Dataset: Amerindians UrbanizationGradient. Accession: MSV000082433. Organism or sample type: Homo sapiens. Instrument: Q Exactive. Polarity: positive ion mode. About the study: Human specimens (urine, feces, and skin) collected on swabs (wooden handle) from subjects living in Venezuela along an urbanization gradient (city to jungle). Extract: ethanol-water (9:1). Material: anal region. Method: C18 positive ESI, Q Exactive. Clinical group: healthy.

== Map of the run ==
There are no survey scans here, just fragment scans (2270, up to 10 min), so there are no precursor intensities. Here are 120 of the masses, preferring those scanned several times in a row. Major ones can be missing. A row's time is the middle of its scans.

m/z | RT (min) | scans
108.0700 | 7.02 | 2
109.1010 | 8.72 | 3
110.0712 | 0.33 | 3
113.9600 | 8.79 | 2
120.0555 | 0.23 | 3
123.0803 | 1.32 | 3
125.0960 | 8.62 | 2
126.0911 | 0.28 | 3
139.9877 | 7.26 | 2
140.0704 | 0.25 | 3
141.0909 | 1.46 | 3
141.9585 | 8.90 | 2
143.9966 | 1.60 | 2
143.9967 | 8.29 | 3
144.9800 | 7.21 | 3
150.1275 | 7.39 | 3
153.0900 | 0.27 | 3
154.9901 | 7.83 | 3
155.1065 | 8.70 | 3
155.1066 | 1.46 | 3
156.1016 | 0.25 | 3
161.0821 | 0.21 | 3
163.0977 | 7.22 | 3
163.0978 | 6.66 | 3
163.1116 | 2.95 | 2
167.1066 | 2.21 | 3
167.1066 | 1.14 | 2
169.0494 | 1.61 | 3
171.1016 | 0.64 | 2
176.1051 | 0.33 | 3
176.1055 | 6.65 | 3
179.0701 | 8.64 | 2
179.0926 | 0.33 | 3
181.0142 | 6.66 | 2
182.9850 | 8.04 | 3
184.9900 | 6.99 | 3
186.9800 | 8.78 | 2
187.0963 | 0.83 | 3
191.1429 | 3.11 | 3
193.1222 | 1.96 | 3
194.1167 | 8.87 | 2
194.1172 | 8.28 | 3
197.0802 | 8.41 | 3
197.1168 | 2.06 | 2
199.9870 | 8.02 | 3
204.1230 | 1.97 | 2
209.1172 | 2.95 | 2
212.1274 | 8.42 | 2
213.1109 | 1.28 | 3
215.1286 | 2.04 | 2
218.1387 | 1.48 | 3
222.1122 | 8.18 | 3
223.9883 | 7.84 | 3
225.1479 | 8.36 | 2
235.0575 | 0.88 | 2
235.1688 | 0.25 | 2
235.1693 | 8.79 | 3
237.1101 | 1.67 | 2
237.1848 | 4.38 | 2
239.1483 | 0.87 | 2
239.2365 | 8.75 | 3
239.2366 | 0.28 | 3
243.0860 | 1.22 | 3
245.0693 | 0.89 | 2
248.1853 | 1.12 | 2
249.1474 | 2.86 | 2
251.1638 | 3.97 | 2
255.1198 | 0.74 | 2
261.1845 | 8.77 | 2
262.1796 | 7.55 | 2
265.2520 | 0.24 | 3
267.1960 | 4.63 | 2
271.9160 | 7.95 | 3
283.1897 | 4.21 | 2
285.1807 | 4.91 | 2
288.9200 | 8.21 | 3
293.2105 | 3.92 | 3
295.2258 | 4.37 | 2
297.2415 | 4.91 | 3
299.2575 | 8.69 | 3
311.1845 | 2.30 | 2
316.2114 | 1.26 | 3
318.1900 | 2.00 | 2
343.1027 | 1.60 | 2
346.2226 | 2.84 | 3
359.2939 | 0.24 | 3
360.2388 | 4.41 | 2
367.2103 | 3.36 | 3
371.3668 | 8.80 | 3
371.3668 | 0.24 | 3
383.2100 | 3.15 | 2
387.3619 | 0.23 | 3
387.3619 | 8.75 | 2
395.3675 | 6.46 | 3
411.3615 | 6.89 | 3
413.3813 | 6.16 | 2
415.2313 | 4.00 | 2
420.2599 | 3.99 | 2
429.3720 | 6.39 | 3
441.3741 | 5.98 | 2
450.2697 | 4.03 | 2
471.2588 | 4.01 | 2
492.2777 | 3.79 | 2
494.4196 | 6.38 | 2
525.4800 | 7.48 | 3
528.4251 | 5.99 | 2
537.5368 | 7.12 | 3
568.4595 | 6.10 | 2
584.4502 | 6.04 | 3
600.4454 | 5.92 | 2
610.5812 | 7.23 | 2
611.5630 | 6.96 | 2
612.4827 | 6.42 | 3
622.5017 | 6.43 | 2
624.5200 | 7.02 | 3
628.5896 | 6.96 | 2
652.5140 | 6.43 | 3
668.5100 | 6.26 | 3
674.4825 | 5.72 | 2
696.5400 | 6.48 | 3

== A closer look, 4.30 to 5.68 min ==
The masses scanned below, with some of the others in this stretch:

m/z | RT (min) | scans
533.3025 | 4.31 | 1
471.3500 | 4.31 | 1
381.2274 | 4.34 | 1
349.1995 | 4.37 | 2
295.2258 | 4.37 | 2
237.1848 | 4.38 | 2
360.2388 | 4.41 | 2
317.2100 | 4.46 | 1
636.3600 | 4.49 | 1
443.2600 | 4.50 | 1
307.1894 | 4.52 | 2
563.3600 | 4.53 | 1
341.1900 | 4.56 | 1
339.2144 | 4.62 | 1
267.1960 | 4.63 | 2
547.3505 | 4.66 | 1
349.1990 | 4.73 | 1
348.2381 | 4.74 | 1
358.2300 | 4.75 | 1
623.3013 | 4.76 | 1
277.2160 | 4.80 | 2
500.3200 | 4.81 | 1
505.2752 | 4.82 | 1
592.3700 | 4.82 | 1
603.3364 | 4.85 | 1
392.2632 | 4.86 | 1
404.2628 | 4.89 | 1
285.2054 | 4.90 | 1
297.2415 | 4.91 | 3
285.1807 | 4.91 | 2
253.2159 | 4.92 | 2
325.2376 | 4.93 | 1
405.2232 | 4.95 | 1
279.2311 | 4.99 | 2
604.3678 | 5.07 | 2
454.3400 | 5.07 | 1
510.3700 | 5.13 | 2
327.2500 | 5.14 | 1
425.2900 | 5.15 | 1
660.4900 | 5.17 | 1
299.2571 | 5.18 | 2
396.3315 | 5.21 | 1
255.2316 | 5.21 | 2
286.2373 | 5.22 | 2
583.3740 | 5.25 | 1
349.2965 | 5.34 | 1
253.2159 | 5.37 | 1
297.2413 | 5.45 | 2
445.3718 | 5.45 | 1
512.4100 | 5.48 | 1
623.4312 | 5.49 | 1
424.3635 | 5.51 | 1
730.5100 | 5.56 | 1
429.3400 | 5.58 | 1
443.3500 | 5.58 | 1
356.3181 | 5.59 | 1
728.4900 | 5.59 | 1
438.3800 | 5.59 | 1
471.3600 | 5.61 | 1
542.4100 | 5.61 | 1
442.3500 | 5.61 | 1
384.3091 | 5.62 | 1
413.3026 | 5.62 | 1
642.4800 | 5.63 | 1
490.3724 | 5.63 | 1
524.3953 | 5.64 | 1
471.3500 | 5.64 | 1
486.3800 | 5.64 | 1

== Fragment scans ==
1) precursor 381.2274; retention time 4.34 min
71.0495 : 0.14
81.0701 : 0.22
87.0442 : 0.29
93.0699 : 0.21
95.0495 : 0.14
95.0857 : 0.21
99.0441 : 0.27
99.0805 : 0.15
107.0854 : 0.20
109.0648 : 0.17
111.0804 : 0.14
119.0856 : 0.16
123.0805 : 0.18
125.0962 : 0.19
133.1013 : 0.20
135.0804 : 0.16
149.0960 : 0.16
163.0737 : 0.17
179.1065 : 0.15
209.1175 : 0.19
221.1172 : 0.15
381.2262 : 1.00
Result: Tentative composition C21H33O6+.

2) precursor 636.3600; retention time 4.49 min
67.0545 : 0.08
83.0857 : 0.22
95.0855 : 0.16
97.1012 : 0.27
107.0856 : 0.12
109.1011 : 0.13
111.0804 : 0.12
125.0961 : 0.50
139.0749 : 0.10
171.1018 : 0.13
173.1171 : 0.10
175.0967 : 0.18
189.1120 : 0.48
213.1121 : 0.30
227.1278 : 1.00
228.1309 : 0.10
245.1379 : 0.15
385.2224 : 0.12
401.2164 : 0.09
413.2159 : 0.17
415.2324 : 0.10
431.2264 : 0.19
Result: C30H54NO13+; most likely C30H50O13 as [M+NH4]+. No structure assigned.

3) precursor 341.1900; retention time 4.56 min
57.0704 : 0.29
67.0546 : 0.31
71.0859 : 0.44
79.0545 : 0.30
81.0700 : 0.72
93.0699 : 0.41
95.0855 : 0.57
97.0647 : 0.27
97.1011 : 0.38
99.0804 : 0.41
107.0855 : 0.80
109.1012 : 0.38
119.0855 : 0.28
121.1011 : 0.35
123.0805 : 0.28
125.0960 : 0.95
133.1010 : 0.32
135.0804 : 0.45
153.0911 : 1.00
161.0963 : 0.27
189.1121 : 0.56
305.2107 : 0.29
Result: Fragments with one fitting formula: 107.0855 C8H11+, 95.0855 C7H11+, 93.0699 C7H9+, 81.0700 C6H9+, 71.0859 C5H11+. Ranked ion formulas (unconfirmed): C13H29N2O8+, score 0.09.

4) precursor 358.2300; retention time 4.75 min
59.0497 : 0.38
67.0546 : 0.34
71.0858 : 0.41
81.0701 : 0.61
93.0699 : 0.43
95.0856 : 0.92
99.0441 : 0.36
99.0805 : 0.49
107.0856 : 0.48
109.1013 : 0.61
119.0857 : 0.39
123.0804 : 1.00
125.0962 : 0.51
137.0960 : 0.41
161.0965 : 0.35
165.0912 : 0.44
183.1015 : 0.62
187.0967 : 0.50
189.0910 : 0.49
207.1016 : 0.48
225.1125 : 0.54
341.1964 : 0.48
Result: Fragments with one fitting formula: 109.1013 C8H13+, 107.0856 C8H11+, 99.0805 C6H11O+, 95.0856 C7H11+, 81.0701 C6H9+.

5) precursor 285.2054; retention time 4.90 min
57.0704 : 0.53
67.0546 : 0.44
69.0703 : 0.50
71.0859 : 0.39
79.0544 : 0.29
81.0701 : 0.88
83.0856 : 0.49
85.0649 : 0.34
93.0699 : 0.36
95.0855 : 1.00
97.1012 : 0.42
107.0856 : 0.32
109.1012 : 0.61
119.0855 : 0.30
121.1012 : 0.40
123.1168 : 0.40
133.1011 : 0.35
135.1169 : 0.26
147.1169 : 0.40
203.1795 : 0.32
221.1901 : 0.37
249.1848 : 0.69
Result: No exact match. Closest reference: Neodihydroprotolichesterinic acid, CC1C(=O)OC(CCCCCCCCCC(C)(C)C)C1C(=O)O ([M+H]+ 327.2530), shifted by -42.0470 (-C3H6). Formula C16H28O4, [M+H]+. The link is tentative.

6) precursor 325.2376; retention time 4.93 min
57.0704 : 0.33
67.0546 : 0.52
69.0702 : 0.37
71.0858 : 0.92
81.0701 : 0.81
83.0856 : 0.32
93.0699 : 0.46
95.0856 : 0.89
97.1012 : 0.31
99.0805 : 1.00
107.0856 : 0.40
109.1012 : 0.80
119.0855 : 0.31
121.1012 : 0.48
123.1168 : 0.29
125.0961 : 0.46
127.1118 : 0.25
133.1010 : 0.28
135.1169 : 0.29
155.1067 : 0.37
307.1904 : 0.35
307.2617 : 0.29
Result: Tentative composition C19H33O4+.

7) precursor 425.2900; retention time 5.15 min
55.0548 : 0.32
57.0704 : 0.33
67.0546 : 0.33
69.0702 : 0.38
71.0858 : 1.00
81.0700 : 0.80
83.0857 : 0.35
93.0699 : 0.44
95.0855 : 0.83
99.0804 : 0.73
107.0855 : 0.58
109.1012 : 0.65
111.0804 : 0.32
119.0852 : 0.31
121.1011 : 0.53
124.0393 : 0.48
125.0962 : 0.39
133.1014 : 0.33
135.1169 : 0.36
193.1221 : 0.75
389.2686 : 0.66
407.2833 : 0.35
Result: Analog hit: FA 18:2;O | [M+H-H2O]+ | delta +146.0579 | +C6H10O4. Ion formula C24H41O6+. Treat the relationship as a lead only.

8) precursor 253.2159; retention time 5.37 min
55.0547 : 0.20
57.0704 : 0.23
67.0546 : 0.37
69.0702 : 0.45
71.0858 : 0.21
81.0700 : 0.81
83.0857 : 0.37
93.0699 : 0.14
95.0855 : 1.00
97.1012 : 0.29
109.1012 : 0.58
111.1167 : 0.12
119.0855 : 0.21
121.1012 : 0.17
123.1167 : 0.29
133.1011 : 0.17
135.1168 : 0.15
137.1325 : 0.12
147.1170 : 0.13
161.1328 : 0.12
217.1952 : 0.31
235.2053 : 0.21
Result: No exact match. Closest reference: FA 18:2;O ([M+H-H2O]+ 279.2319), shifted by -26.0157 (-C2H2). Ion formula C16H29O2+. The link is tentative.

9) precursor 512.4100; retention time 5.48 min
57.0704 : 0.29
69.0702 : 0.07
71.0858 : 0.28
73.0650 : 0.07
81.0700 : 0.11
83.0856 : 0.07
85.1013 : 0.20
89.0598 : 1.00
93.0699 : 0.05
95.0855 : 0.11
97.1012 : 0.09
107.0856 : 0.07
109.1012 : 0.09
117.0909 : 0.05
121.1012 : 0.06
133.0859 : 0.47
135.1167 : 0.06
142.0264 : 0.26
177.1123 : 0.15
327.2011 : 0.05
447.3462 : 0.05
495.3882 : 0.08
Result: Fragments with one fitting formula: 95.0855 C7H11+, 89.0598 C4H9O2+, 85.1013 C6H13+, 71.0858 C5H11+, 57.0704 C4H9+. Commonly read as 89.0598 (polyethylene glycol unit), though other structures fit. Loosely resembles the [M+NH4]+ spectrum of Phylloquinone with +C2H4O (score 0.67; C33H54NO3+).

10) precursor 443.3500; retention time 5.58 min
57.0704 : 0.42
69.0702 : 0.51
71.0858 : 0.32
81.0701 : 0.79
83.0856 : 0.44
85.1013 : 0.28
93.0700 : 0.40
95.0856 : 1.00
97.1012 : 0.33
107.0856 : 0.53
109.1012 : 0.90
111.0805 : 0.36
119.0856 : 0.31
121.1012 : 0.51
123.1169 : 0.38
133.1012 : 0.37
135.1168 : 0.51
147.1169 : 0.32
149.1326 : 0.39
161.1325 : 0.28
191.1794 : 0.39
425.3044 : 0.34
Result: C29H47O3+; most likely C29H46O3 as [M+H]+. No structure assigned.
Chance of each structure for C29H46O3 [M+H]+: 0.08 C=C(C)C1CCC2(C)CCC3(C)C(CCC4C5(C)C(O)OC(=O)C(C)(C)C5CCC43C)C12 | 0.03 CC1(C)CCC23CCC4C5(C)CCC6C(C)(C)C(O)CCC6(C)C5CCC4(OC2=O)C3C1 | 0.89 other

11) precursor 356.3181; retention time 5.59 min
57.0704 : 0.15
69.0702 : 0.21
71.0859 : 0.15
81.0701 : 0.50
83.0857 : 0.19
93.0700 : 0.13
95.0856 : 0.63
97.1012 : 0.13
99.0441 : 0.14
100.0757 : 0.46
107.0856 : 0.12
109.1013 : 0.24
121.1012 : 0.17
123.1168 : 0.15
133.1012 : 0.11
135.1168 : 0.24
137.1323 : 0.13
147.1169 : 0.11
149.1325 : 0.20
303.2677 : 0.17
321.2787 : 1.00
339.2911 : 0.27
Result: Losses from the precursor: NH3 to 339.2911. Fragments with one fitting formula: 135.1168 C10H15+, 109.1013 C8H13+, 100.0757 C5H10NO+, 95.0856 C7H11+, 81.0701 C6H9+.

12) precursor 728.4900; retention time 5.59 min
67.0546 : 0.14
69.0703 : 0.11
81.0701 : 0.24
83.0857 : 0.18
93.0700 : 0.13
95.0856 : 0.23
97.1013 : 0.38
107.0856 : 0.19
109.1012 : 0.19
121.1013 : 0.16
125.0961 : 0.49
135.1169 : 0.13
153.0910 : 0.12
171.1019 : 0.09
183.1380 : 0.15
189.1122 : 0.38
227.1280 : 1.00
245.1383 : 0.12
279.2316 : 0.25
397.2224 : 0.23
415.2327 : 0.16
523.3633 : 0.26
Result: Tentative composition C39H70NO11+.

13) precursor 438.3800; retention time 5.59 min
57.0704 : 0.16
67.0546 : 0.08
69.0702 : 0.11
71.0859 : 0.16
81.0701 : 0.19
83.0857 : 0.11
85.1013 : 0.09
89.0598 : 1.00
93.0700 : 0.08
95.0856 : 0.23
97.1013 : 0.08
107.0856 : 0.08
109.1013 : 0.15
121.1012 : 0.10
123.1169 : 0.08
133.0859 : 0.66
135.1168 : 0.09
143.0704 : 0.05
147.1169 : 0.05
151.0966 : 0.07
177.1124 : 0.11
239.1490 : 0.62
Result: C23H52NO6+; most likely C23H48O6 as [M+NH4]+. No structure assigned. A better scan would help confirm this.
Chance of each structure for C23H48O6 [M+NH4]+: 0.18 2-[2-[2-[2-(2-tridecoxyethoxy)ethoxy]ethoxy]ethoxy]ethanol, CCCCCCCCCCCCCOCCOCCOCCOCCOCCO | 0.82 other

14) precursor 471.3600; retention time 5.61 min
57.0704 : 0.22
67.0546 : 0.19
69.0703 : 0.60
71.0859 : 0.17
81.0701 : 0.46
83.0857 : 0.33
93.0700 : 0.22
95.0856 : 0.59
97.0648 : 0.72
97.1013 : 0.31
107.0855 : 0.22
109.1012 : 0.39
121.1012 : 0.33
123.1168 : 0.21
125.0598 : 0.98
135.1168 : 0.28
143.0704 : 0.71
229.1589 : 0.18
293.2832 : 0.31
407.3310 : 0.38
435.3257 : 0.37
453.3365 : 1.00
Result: Fragments with one fitting formula: 143.0704 C7H11O3+, 125.0598 C7H9O2+, 97.0648 C6H9O+, 95.0856 C7H11+, 69.0703 C5H9+.

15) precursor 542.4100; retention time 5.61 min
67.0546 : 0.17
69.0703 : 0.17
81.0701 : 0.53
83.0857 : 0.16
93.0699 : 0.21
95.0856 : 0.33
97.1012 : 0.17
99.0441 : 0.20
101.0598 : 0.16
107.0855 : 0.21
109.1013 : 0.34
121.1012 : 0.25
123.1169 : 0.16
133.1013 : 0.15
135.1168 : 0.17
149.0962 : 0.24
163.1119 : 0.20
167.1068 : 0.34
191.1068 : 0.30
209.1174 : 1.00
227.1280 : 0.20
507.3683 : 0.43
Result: Fragments with one fitting formula: 149.0962 C10H13O+, 109.1013 C8H13+, 107.0855 C8H11+, 95.0856 C7H11+, 81.0701 C6H9+.

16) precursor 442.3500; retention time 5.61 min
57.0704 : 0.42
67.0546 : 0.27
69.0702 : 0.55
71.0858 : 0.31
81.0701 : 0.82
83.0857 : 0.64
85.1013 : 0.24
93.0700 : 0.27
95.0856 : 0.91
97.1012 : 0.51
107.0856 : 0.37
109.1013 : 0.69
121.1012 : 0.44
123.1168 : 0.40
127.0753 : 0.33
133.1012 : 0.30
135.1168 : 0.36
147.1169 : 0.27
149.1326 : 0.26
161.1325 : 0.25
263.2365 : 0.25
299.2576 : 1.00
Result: C25H48NO5+; most likely C25H44O5 as [M+NH4]+. No structure assigned. A better scan would help confirm this.

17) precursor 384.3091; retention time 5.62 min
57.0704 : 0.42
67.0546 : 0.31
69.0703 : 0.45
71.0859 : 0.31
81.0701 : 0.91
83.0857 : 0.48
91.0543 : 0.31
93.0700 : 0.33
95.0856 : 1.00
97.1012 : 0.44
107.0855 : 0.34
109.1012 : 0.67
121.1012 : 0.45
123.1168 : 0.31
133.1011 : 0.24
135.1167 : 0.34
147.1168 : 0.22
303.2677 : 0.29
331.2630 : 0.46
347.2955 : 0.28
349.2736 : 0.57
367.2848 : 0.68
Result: C22H42NO4+; most likely C22H38O4 as [M+NH4]+. No structure assigned.

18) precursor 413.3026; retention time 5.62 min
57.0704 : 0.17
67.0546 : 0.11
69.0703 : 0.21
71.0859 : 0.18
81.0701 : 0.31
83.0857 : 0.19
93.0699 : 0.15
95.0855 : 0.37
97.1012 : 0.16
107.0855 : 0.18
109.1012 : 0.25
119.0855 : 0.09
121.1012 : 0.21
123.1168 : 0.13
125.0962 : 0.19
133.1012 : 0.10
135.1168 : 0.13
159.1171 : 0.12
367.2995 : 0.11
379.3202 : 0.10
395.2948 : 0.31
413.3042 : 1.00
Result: Tentative composition C27H41O3+. Possibly formed in the source.

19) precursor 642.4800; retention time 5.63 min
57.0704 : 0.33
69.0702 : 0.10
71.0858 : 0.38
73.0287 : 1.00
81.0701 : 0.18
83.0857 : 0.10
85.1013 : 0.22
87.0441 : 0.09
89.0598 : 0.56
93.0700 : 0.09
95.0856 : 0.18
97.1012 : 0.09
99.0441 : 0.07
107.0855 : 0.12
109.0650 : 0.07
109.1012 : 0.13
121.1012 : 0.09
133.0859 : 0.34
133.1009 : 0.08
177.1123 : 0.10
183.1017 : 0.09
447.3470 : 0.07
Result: C32H68NO11+; most likely C32H64O11 as [M+NH4]+. No structure assigned. A better scan would help confirm this.
Chance of each structure for C32H64O11 [M+NH4]+: 0.12 CCCCCCCCCCCCCOCCOCCOCCOCCOCCOCCOCCOCCOCCOC=O (in silico) | 0.04 CCCCCCCCCCCCCOCCOCCOCCOCCOCCOCCOCCOCCOCCC(=O)O | 0.84 other

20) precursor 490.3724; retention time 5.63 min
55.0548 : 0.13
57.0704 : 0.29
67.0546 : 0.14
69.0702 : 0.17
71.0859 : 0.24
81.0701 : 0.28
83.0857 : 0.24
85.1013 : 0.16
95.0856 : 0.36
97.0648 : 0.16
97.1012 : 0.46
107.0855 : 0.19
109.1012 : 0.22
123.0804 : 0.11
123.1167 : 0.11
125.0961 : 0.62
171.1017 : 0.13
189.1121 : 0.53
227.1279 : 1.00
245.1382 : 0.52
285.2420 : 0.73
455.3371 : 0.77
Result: Losses from the precursor: H2O + NH3 to 455.3371. Tentative composition C26H52NO7+.

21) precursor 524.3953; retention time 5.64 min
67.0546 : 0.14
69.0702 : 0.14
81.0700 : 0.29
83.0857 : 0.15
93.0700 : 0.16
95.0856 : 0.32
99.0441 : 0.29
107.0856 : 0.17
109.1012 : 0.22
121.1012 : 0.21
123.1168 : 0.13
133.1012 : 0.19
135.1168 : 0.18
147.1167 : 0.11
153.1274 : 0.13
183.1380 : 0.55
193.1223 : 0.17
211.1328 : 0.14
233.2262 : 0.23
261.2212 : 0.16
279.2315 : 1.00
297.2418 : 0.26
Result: Tentative composition C30H54NO6+. Another ion of the same compound would help confirm this.

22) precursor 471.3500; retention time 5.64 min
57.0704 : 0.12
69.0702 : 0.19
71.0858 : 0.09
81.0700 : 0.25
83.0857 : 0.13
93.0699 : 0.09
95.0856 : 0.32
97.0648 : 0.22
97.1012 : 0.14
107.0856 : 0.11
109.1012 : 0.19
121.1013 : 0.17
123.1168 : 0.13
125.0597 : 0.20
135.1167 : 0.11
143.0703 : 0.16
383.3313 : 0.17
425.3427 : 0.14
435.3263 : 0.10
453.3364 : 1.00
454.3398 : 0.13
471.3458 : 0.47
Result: Fragments with one fitting formula: 109.1012 C8H13+, 97.0648 C6H9O+, 95.0856 C7H11+, 81.0700 C6H9+, 69.0702 C5H9+.

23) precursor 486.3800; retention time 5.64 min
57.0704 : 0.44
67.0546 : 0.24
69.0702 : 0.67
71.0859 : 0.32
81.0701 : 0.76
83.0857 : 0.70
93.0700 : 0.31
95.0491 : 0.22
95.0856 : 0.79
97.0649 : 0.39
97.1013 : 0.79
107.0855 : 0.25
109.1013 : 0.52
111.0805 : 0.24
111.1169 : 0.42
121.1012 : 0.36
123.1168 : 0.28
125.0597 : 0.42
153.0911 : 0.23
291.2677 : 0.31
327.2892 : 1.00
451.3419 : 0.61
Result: Losses from the precursor: H2O + NH3 to 451.3419. Tentative composition C27H52NO6+.

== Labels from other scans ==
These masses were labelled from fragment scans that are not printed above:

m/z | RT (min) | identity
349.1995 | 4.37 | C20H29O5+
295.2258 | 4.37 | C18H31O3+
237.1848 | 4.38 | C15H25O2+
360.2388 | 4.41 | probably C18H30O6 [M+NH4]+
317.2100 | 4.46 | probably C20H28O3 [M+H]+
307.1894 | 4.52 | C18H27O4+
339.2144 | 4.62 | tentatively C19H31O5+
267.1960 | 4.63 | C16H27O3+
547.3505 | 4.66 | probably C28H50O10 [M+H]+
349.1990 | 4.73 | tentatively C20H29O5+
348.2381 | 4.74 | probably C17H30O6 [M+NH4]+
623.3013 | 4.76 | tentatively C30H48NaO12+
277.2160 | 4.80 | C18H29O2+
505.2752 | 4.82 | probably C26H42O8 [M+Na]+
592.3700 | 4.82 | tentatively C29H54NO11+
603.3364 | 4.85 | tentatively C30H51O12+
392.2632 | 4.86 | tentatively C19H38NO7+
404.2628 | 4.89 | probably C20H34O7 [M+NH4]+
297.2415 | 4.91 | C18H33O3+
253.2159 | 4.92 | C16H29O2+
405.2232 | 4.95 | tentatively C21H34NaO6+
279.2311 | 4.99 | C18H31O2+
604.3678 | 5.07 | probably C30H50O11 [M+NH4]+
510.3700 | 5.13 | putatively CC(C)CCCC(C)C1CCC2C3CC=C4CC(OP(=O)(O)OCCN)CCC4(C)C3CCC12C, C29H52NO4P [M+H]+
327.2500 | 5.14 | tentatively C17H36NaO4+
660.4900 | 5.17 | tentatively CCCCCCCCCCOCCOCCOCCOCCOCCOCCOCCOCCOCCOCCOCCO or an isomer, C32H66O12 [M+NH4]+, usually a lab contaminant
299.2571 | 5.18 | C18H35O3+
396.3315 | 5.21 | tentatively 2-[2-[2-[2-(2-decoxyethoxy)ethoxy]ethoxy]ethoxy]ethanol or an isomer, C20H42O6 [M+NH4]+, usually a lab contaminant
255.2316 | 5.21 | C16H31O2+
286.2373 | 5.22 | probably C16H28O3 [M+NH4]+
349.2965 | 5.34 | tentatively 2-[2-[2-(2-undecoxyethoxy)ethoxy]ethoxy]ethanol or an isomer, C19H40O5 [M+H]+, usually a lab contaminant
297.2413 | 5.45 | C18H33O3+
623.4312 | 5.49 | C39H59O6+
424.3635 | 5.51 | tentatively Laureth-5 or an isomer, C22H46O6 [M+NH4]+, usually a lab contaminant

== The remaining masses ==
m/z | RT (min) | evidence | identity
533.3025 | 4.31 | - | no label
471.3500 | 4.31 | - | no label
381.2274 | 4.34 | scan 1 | tentatively C21H33O6+
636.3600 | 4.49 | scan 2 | probably C30H50O13 [M+NH4]+
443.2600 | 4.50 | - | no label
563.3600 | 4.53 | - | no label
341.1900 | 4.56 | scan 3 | no label
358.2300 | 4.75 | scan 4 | no label
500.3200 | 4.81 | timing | probably [M+NH4]+ of the molecule that gives 505.2752 (C26H42O8)
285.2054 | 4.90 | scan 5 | probably C16H28O4 [M+H]+
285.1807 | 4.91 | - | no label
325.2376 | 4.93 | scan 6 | tentatively C19H33O4+
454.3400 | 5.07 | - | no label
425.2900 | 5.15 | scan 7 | C24H41O6+
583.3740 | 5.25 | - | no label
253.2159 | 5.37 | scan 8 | C16H29O2+
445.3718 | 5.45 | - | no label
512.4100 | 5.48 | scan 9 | no label
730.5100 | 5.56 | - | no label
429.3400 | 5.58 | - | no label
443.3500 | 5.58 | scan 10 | probably C29H46O3 [M+H]+
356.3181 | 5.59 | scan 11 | no label
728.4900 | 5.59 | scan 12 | tentatively C39H70NO11+
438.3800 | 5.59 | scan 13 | probably C23H48O6 [M+NH4]+
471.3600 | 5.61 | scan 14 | no label
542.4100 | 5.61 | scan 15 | no label
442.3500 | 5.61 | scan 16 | probably C25H44O5 [M+NH4]+
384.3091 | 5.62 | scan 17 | probably C22H38O4 [M+NH4]+
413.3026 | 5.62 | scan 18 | tentatively C27H41O3+
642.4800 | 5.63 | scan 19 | probably C32H64O11 [M+NH4]+
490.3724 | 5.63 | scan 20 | tentatively C26H52NO7+
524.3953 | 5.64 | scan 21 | tentatively C30H54NO6+
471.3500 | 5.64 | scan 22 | no label
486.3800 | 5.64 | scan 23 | tentatively C27H52NO6+

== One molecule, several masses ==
- At 4.82 min, 2 masses probably come from one molecule, C26H42O8: 505.2752 [M+Na]+ and 500.3200 [M+NH4]+.